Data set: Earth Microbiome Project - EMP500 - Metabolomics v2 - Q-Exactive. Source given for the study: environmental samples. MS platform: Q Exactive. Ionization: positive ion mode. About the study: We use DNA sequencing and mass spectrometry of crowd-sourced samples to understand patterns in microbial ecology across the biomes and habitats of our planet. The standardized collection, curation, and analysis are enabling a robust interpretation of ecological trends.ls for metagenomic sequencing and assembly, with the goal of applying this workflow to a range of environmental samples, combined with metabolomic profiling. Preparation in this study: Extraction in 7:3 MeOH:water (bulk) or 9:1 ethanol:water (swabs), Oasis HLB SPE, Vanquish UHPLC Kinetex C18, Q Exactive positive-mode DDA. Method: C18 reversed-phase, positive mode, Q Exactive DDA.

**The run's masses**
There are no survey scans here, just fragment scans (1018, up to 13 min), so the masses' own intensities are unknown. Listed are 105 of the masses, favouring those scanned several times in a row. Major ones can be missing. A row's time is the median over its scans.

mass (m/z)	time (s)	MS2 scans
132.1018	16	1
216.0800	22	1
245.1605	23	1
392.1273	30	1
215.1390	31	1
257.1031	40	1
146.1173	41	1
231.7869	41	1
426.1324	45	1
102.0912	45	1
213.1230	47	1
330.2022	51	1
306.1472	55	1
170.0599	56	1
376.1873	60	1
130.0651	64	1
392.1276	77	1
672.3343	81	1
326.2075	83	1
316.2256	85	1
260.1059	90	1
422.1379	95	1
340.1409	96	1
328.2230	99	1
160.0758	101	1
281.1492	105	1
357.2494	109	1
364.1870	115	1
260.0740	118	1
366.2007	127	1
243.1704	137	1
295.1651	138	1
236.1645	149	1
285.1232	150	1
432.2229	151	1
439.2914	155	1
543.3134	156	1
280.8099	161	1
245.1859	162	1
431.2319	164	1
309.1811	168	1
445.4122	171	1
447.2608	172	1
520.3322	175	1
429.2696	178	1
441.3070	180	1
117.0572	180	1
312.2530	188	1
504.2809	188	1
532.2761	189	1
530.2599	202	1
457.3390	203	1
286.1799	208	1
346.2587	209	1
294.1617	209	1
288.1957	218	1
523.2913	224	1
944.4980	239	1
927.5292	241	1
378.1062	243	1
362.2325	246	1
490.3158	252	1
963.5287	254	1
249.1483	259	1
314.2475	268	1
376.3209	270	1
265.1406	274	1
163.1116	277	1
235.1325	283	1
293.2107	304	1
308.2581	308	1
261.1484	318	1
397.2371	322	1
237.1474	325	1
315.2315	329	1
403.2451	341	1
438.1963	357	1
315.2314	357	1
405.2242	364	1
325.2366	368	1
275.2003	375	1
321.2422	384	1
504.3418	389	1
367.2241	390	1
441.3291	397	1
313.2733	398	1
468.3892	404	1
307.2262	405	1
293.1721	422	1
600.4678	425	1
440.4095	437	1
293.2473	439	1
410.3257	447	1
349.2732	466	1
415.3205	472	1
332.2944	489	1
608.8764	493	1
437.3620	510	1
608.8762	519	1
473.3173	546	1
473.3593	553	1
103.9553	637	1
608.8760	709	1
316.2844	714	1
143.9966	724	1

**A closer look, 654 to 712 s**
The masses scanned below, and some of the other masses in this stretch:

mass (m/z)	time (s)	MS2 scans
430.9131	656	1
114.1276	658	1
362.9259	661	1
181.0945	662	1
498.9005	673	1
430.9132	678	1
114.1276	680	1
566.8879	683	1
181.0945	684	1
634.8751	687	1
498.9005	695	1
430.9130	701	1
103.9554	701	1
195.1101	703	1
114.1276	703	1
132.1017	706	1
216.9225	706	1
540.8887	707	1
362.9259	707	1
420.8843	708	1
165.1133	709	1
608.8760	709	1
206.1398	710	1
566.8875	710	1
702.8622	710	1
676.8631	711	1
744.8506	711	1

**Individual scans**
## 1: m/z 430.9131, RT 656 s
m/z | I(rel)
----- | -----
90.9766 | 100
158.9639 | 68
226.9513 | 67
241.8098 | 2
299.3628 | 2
Reads as salt cluster ion. (p = 0.84)

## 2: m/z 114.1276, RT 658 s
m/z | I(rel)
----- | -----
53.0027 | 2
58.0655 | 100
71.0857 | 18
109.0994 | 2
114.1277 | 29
Likely formula C7H15N ([M+H]+, ion C7H16N+). (p = 0.88).
Peak assignments: m/z 58.0655 C3H8N+ loss of C4H8; m/z 71.0857 C5H11+ loss of C2H5N; m/z 114.1277 precursor

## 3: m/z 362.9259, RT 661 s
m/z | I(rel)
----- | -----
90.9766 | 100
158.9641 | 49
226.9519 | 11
Reads as salt cluster ion. (p = 0.94)

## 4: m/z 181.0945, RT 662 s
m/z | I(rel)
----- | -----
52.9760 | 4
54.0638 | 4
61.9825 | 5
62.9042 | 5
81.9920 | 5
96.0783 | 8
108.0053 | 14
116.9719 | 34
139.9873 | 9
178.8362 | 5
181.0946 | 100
Ion formula probably C7H14N2NaO2+.

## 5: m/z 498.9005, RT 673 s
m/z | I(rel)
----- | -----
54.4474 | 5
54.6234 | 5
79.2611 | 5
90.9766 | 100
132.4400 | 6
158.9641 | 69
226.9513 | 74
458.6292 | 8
Reads as salt cluster ion. (p = 0.96)

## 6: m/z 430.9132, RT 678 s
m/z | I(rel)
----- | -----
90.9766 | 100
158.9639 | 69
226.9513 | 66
Reads as salt cluster ion. (p = 0.84)

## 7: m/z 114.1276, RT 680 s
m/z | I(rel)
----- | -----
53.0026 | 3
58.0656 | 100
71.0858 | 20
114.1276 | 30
Likely formula C7H15N ([M+H]+, ion C7H16N+). (p = 0.88).
Peak assignments: m/z 58.0656 C3H8N+ loss of C4H8; m/z 71.0858 C5H11+ loss of C2H5N; m/z 114.1276 precursor

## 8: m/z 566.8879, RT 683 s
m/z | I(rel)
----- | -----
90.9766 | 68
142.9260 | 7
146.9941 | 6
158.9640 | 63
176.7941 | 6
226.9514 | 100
Reads as salt cluster ion. (p = 0.80)

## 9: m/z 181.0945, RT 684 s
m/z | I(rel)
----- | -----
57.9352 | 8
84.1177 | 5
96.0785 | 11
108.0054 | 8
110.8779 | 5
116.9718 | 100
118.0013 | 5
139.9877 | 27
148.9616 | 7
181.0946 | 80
Ion formula probably C7H14N2NaO2+. Much of the strong signal is not assigned to this ion.

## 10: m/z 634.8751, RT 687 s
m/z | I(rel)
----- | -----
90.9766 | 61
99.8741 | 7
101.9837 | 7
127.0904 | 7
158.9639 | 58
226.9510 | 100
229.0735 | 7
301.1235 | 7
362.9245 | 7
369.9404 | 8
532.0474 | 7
Reads as salt cluster ion. (p = 0.80)

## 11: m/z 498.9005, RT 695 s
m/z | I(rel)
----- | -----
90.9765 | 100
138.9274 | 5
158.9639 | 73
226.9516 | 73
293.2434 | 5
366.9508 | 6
Reads as salt cluster ion. (p = 0.96)

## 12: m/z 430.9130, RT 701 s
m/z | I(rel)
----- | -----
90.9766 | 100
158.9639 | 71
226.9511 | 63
Reads as salt cluster ion. (p = 0.84)

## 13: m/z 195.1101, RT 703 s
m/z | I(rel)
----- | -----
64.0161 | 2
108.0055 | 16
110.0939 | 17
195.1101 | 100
Likely formula C8H16N2O2 ([M+Na]+, ion C8H16N2NaO2+). (p = 0.77).
Peak assignments: m/z 64.0161 C2H3NNa+; m/z 108.0055 C3H3NNaO2+ loss of C5H13N; m/z 110.0939 C5H13NNa+ loss of C3H3NO2; m/z 195.1101 precursor

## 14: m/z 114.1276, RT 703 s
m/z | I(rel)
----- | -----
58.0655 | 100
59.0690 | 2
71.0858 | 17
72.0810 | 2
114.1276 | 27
The ion is C7H16N+. (p = 0.98).
Peak assignments: m/z 58.0655 C3H8N+ loss of C4H8; m/z 71.0858 C5H11+ loss of C2H5N; m/z 114.1276 precursor

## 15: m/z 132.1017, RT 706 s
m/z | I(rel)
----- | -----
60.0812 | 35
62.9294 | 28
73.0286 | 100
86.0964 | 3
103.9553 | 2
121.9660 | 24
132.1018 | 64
Likely formula C6H14NO2 ([M]+, ion C6H14NO2+). (p = 0.80).
Structure candidates, most likely first: 2-formyloxyethyl(trimethyl)azanium, C[N+](C)(C)CCOC=O as [M]+ (44%); Beta-alanine betaine, C[N+](C)(C)CCC(=O)[O-] as [M+H]+ (11%); other (45%)
Peak assignments: m/z 60.0812 C3H10N+ loss of C3H4O2; m/z 73.0286 C3H5O2+ loss of C3H9N; m/z 132.1018 precursor

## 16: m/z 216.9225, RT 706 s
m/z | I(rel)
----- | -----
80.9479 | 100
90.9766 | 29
Reads as salt cluster ion (C2H2O4ClNa4+). (p = 0.97)

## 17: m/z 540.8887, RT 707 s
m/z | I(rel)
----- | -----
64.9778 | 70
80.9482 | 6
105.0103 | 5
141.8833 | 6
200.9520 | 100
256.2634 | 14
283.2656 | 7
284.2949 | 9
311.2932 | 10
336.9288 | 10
Reads as inorganic or metal-containing ion. (p = 0.80)

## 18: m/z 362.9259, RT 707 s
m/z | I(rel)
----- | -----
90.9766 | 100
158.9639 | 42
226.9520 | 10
Reads as salt cluster ion. (p = 0.94)

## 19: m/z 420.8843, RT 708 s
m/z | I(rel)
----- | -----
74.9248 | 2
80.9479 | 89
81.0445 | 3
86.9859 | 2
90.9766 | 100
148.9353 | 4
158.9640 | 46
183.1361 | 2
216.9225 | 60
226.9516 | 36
Reads as inorganic or metal-containing ion. (p = 0.80)

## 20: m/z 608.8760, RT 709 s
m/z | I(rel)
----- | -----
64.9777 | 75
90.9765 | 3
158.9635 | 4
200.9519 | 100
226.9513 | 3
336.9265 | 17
Reads as inorganic or metal-containing ion. (p = 0.80)

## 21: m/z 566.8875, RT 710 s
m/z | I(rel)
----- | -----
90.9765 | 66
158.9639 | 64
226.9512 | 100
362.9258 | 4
Reads as salt cluster ion. (p = 0.80)

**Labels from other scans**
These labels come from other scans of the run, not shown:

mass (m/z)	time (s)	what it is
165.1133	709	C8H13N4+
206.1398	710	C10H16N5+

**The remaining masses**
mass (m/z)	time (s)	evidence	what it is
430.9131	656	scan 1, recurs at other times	probably a salt cluster ion (perhaps background, or a peak's tail)
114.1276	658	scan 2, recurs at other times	probably C7H15N [M+H]+ (perhaps background, or a peak's tail)
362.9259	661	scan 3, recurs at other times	probably a salt cluster ion (perhaps background, or a peak's tail)
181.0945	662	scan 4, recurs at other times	tentatively C7H14N2NaO2+ (perhaps background, or a peak's tail)
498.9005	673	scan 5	probably a salt cluster ion
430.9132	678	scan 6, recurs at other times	probably a salt cluster ion (perhaps background, or a peak's tail)
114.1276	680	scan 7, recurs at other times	probably C7H15N [M+H]+ (perhaps background, or a peak's tail)
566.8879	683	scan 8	probably a salt cluster ion
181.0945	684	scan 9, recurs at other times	tentatively C7H14N2NaO2+ (the spectrum may be mixed) (perhaps background, or a peak's tail)
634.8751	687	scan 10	probably a salt cluster ion
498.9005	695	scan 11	probably a salt cluster ion
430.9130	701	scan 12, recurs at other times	probably a salt cluster ion (perhaps background, or a peak's tail)
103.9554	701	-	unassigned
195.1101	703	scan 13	probably C8H16N2O2 [M+Na]+
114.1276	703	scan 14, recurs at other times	C7H16N+ (perhaps background, or a peak's tail)
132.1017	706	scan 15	probably C6H14NO2 [M]+
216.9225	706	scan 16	probably a salt cluster ion
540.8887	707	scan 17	probably an inorganic or metal-containing ion
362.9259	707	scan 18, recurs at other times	probably a salt cluster ion (perhaps background, or a peak's tail)
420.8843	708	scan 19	probably an inorganic or metal-containing ion
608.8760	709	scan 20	probably an inorganic or metal-containing ion
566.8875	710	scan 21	probably a salt cluster ion
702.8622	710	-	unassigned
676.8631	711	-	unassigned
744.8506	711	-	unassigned